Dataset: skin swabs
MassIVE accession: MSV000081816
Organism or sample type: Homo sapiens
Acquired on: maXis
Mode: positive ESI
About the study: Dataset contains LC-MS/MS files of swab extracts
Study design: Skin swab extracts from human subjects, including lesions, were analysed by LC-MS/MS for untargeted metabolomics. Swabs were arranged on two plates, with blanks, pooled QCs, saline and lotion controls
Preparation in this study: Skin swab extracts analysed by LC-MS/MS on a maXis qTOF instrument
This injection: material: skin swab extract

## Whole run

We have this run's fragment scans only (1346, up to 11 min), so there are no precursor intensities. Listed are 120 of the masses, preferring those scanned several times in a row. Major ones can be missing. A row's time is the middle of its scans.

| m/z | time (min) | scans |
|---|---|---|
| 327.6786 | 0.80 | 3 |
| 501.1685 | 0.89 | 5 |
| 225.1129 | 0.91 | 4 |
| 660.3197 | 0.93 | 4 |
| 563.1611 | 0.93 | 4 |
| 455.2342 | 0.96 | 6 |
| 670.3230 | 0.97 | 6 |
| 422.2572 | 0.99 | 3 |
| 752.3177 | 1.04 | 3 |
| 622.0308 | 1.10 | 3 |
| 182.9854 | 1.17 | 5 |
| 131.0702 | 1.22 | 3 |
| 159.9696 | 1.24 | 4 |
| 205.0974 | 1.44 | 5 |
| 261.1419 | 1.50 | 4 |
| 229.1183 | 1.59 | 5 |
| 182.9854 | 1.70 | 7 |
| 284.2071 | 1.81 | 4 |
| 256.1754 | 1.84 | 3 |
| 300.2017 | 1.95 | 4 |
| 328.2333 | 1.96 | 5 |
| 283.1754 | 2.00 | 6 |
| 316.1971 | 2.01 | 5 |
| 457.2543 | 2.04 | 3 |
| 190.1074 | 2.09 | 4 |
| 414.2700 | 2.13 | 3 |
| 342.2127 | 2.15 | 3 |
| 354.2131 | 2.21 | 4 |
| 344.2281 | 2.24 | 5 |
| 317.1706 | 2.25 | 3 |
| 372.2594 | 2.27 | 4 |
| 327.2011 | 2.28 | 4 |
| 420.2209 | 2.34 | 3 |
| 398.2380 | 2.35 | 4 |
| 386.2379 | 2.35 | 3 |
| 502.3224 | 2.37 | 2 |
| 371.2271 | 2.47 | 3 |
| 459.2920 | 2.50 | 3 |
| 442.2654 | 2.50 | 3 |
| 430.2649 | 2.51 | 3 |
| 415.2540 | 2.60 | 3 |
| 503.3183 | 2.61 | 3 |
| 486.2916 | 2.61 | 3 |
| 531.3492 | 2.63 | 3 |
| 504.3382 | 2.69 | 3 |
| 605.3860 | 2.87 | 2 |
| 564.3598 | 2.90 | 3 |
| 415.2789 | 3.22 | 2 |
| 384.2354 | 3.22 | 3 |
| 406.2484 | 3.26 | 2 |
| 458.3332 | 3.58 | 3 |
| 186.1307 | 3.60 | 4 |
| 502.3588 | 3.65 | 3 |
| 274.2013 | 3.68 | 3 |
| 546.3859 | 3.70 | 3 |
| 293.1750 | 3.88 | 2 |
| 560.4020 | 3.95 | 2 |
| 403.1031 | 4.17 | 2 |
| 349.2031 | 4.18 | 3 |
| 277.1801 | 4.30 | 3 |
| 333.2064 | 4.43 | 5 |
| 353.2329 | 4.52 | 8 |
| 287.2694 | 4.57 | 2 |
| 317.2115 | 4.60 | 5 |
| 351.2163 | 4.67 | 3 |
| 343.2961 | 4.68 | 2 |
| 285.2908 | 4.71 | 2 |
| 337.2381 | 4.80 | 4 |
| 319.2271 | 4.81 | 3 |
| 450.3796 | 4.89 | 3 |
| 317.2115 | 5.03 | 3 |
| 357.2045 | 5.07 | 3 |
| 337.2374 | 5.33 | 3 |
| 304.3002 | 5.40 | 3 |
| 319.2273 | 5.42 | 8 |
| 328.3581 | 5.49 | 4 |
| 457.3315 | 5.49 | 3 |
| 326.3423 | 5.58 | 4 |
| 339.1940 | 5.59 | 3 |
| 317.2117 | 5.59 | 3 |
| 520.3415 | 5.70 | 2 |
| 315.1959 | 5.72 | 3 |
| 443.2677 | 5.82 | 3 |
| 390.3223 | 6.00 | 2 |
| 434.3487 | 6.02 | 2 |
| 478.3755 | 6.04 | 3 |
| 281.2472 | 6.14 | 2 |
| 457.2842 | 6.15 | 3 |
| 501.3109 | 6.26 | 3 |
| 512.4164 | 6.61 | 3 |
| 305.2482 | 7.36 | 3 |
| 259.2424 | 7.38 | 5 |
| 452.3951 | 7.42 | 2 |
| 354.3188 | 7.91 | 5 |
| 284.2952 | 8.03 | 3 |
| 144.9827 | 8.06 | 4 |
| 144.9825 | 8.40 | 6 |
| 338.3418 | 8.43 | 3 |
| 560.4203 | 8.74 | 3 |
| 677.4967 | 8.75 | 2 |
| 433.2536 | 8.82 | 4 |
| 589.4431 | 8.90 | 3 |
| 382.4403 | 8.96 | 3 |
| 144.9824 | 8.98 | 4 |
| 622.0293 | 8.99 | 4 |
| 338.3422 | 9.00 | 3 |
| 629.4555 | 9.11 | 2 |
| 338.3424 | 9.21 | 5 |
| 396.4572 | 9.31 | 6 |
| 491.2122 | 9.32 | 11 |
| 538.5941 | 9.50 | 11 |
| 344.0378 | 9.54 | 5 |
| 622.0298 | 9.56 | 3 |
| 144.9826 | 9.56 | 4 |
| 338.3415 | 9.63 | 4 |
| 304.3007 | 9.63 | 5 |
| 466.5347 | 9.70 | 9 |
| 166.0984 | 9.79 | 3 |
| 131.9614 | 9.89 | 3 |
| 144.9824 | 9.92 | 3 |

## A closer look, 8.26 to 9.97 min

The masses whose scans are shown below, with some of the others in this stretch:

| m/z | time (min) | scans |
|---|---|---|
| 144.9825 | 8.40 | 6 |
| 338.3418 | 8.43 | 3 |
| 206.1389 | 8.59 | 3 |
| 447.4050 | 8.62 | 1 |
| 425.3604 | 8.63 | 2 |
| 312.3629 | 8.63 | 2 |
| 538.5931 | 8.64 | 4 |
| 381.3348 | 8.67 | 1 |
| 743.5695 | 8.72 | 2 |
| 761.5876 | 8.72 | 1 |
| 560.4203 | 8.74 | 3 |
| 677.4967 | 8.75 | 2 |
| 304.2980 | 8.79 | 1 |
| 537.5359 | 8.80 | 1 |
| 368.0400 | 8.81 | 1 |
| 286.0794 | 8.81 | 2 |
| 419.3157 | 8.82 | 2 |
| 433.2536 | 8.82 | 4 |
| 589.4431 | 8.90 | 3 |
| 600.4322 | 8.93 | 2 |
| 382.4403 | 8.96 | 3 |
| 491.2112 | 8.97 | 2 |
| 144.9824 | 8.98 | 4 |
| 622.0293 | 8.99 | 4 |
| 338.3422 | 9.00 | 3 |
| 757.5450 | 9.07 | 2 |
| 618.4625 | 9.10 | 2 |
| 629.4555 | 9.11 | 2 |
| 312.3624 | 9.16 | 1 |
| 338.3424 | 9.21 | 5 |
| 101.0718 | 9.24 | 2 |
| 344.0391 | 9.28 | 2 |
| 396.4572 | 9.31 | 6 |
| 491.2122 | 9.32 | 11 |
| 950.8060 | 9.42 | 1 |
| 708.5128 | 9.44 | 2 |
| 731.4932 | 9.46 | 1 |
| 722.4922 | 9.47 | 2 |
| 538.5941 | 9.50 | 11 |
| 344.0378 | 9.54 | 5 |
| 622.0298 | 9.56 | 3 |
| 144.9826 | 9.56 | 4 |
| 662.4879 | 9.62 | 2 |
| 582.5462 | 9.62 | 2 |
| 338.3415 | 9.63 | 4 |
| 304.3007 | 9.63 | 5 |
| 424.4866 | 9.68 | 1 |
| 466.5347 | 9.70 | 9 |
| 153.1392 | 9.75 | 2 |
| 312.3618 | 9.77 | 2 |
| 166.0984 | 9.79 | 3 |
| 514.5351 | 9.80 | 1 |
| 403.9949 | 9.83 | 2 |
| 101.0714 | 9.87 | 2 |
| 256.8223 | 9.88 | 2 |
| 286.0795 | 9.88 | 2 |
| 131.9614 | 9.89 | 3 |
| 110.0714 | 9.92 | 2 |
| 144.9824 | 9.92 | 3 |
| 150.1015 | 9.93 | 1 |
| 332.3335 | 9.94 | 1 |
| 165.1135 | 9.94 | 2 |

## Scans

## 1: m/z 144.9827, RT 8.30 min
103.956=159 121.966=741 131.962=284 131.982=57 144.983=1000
The ion is C5H2N2NaS+. This scan alone may not settle the call. Much of the strong signal is not assigned to this ion.

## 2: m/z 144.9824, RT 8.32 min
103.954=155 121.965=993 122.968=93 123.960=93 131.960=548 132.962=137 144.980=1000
Likely chromium adduct ion: CrC2H7NO3+. Confidence 0.86.

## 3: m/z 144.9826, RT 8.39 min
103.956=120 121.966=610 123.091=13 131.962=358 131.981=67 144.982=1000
Likely chromium adduct ion: CrC2H7NO3+. Confidence 0.86.

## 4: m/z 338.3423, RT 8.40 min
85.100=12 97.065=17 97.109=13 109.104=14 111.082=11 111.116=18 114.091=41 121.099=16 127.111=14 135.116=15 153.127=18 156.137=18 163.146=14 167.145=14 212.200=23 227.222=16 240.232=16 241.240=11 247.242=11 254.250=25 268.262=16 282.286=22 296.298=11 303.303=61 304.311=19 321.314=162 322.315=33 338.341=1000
Tentatively the lipid FA 22:1 amide (C22H43NO, [M+H]+). Confidence 0.55.
Peaks:
m/z 338.341 C22H44NO+ precursor
m/z 321.314 C22H41O+ loss of NH3
m/z 303.303 C22H39+ loss of H2O + NH3
m/z 268.262 C17H34NO+ loss of C5H10
m/z 254.250 C16H32NO+ loss of C6H12
m/z 240.232 C15H30NO+ loss of C7H14
m/z 212.200 C13H26NO+ loss of C9H18
m/z 163.146 C12H19+
m/z 156.137 C9H18NO+ loss of C13H26
m/z 153.127 C10H17O+ loss of C12H27N
m/z 135.116 C10H15+
m/z 127.111 C8H15O+
m/z 121.099 C9H13+
m/z 114.091 C6H12NO+
m/z 111.116 C8H15+
m/z 111.082 C7H11O+
m/z 97.065 C6H9O+
m/z 85.100 C6H13+

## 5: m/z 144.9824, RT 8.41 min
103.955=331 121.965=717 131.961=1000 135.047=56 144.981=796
Likely iron adduct ion: FeC3H7NO2+. Confidence 0.95.

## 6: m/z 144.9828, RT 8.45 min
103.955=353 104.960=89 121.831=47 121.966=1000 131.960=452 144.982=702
Tentative composition C5H2N2NaS+. This scan alone may not settle the call. Much of the strong signal is not assigned to this ion.

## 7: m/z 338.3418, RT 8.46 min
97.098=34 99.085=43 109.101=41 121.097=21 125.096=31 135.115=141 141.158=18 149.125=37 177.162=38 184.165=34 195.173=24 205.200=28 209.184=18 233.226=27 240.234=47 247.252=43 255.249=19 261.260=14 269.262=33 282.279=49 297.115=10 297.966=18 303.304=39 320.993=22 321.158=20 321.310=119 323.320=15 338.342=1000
Ion C22H44NO+, likely [M+H]+ of C22H43NO; structure open.

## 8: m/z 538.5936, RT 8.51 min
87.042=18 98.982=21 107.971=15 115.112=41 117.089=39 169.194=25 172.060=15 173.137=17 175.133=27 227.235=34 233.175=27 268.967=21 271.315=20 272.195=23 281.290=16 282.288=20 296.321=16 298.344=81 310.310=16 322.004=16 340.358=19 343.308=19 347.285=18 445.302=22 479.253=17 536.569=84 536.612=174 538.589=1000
Fragments with one fitting formula: 169.194 C12H25+, 87.042 C4H7O2+.

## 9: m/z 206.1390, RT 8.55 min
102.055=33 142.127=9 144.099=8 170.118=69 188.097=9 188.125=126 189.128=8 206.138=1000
The ion is C9H20NO4+. This scan alone may not settle the call.

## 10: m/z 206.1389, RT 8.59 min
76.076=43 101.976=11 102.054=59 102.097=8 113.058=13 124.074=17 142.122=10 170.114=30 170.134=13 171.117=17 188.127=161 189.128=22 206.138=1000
Likely Dexpanthenol, CC(C)(CO)C(O)C(=O)NCCCO (C9H19NO4, [M+H]+). Confidence 0.80. Likely class: Fatty Acyls.
Structure candidates for C9H19NO4 [M+H]+, most likely first:
Dexpanthenol, CC(C)(CO)C(O)C(=O)NCCCO, p=80%
none of these, p=20%
Peaks:
m/z 206.138 C9H20NO4+ precursor
m/z 188.127 C9H18NO3+ loss of H2O
m/z 142.122 C8H16NO+ loss of CH2O2 + H2O
m/z 113.058 C6H9O2+
m/z 102.054 C4H8NO2+ loss of C5H12O2
m/z 76.076 C3H10NO+ loss of C6H10O3

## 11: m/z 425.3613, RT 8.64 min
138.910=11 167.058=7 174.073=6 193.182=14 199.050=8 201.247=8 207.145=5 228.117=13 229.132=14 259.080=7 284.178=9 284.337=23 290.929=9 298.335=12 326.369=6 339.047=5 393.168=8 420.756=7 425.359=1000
The ion is C24H50NaO4+. Another ion of the same compound would help confirm this.

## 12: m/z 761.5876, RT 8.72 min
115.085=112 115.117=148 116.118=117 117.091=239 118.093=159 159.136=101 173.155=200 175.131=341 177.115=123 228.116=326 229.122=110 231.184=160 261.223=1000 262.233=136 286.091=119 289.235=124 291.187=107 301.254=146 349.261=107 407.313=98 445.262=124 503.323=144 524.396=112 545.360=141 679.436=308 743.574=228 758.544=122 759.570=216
Losses from the precursor: H2O to 743.574. Fragments with one fitting formula: 116.118 C5H14N3+, 115.085 C5H11N2O+.

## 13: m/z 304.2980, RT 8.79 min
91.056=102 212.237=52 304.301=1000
[M]+ of C21H38N: Benzododecinium, CCCCCCCCCCCC[N+](C)(C)Cc1ccccc1, or an isomer much like it. Confidence 0.97. Likely class: Benzene and substituted derivatives.
Peaks:
m/z 304.301 C21H38N+ precursor
m/z 212.237 C14H30N+ loss of C7H8
m/z 91.056 C7H7+

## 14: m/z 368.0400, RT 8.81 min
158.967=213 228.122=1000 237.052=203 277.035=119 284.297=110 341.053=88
Not annotated.

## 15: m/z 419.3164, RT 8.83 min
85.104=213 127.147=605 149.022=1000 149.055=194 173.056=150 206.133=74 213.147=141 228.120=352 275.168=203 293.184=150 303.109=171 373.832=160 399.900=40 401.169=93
Ion C26H43O4+, likely [M+H]+ of C26H42O4; structure open. Confidence 0.85. Likely class: Benzene and substituted derivatives.
Structure candidates for C26H42O4 [M+H]+, most likely first:
Diisononyl phthalate, CC(C)CCCCCCOC(=O)c1ccccc1C(=O)OCCCCCCC(C)C, p=34%
none of these, p=66%
Peaks:
m/z 213.147 C12H21O3+
m/z 149.022 C8H5O3+
m/z 127.147 C9H19+

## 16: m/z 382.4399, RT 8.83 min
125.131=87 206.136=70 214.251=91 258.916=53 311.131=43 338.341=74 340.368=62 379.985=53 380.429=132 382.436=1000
Tentative composition C26H56N+. This scan alone may not settle the call.

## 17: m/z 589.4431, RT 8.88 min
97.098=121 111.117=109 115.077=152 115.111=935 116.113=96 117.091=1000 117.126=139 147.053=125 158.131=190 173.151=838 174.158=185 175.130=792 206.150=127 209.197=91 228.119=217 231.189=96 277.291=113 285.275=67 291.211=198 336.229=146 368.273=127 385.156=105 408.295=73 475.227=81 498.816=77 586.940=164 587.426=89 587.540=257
Fragments with one fitting formula: 174.158 C8H20N3O+, 117.126 C7H17O+, 111.117 C8H15+.

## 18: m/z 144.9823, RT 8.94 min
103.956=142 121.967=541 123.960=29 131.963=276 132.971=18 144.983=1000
Likely chromium adduct ion: CrC2H7NO3+. Confidence 0.86.

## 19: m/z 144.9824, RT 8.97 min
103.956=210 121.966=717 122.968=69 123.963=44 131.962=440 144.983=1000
Tentative composition C5H2N2NaS+. This scan alone may not settle the call. Much of the strong signal is not assigned to this ion.

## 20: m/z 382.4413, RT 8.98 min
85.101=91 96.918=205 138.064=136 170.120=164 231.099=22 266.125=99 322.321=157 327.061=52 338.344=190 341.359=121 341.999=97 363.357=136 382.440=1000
Tentative composition C26H56N+. This scan alone may not settle the call.

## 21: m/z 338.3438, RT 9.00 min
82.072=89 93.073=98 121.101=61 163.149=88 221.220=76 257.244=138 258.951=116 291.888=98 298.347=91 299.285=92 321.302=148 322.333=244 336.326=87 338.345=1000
Tentative composition C22H44NO+. This scan alone may not settle the call.

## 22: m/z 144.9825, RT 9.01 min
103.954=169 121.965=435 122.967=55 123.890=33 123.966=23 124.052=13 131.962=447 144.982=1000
Tentative composition C5H2N2NaS+. This scan alone may not settle the call. Much of the strong signal is not assigned to this ion.

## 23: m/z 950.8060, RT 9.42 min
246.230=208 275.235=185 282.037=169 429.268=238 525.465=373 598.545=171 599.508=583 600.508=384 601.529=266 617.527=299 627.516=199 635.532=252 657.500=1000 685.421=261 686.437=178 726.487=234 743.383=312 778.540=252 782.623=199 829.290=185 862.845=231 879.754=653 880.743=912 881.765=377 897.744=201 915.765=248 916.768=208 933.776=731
Tentative composition C57H108NO9+. Another ion of the same compound would help confirm this. Confidence 0.69.
Peaks:
m/z 933.776 C57H105O9+ loss of NH3
m/z 915.765 C57H103O8+ loss of H2O + NH3
m/z 897.744 C57H101O7+ loss of 2 H2O + NH3
m/z 880.743 C56H98NO6+
m/z 657.500 C37H69O9+
m/z 627.516 C37H71O7+
m/z 598.545 C36H72NO5+
m/z 275.235 C19H31O+

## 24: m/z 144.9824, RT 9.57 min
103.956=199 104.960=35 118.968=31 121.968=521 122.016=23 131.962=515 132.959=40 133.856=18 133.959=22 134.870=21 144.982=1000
Reads as inorganic or metal-containing ion. Confidence 0.80.

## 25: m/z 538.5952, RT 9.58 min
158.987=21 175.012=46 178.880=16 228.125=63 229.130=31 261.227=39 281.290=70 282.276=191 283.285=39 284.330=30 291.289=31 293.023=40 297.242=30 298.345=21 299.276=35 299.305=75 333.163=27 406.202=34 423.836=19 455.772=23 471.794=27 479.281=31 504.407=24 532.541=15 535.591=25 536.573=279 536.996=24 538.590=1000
Formula candidates: C36H76NO+ 0.18.

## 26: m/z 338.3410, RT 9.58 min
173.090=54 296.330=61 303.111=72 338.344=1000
Tentative composition C22H44NO+. This scan alone may not settle the call.

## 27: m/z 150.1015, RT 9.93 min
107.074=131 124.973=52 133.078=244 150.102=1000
Ion C8H12N3+, likely [M+H]+ of C8H11N3; structure open. Confidence 0.92.
Structure candidates for C8H11N3 [M+H]+, most likely first:
3,4,11-triazatricyclo[6.2.1.02,6]undeca-2(6),4-diene, c1n[nH]c2c1CC1CCC2N1, p=7%
(2-ethyl-4-pyridinyl)methylidenehydrazine, CCc1cc(C=NN)ccn1, p=3%
none of these, p=90%
Peaks:
m/z 150.102 C8H12N3+ precursor
m/z 133.078 C8H9N2+ loss of NH3

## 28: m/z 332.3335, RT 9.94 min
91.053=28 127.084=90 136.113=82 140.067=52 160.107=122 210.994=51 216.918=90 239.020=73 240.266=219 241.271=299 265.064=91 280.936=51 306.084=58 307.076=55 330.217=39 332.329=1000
Losses from the precursor: C3H9NO2 to 241.271. Fragments with one fitting formula: 136.113 C9H14N+.

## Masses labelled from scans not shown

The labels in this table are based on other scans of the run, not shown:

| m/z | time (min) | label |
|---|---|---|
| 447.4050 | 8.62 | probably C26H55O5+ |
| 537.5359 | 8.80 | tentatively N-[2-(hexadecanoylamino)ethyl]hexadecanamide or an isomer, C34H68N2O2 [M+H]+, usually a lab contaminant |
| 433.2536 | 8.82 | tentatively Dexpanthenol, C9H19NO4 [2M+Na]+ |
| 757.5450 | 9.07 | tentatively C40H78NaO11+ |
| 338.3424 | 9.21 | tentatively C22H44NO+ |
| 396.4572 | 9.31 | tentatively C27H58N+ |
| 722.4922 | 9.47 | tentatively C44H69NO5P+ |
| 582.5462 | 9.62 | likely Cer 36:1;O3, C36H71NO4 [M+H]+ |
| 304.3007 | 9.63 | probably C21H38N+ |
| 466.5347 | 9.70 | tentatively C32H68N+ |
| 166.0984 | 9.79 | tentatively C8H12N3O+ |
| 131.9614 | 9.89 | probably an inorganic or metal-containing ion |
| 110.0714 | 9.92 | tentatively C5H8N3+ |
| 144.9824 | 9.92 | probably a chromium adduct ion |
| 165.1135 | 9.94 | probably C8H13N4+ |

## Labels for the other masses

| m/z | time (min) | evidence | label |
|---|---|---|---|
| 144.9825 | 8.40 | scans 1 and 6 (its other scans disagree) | probably C5H2N2NaS+ (the spectrum may be mixed) |
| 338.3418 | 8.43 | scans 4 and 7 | tentatively FA 22:1 amide, C22H43NO [M+H]+, usually a lab contaminant |
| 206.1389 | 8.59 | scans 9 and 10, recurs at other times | likely Dexpanthenol, C9H19NO4 [M+H]+ (perhaps background, or a peak's tail) |
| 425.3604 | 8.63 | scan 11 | probably C24H50NaO4+ |
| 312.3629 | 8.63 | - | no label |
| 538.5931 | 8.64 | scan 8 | no label |
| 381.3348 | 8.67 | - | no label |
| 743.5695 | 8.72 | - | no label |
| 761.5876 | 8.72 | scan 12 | no label |
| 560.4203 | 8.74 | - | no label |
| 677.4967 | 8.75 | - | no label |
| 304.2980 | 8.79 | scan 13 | Benzododecinium or an isomer, C21H38N [M]+, usually a lab contaminant |
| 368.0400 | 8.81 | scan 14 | no label |
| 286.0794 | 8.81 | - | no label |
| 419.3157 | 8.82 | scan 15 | probably C26H42O4 [M+H]+ |
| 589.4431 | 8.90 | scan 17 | no label |
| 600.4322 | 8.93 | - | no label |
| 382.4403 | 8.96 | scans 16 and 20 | tentatively C26H56N+ |
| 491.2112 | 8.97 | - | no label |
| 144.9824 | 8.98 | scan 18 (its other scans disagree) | probably a chromium adduct ion |
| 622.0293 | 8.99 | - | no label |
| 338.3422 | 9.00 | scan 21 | tentatively C22H44NO+ |
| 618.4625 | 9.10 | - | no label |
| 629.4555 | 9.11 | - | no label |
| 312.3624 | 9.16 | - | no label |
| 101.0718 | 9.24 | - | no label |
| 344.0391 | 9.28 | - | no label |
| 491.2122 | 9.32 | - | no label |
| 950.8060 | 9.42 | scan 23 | tentatively C57H108NO9+ |
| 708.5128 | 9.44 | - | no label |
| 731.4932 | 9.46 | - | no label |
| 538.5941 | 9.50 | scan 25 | no label |
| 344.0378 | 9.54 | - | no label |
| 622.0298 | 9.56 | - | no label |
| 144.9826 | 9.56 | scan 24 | probably an inorganic or metal-containing ion |
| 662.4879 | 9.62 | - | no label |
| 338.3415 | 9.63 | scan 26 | tentatively C22H44NO+ |
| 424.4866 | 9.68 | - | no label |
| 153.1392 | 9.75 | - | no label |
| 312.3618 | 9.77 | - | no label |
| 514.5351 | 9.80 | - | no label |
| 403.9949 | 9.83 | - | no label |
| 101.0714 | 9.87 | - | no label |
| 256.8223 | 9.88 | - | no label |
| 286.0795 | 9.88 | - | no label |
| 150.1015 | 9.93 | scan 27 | probably C8H11N3 [M+H]+ |
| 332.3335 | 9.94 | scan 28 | no label |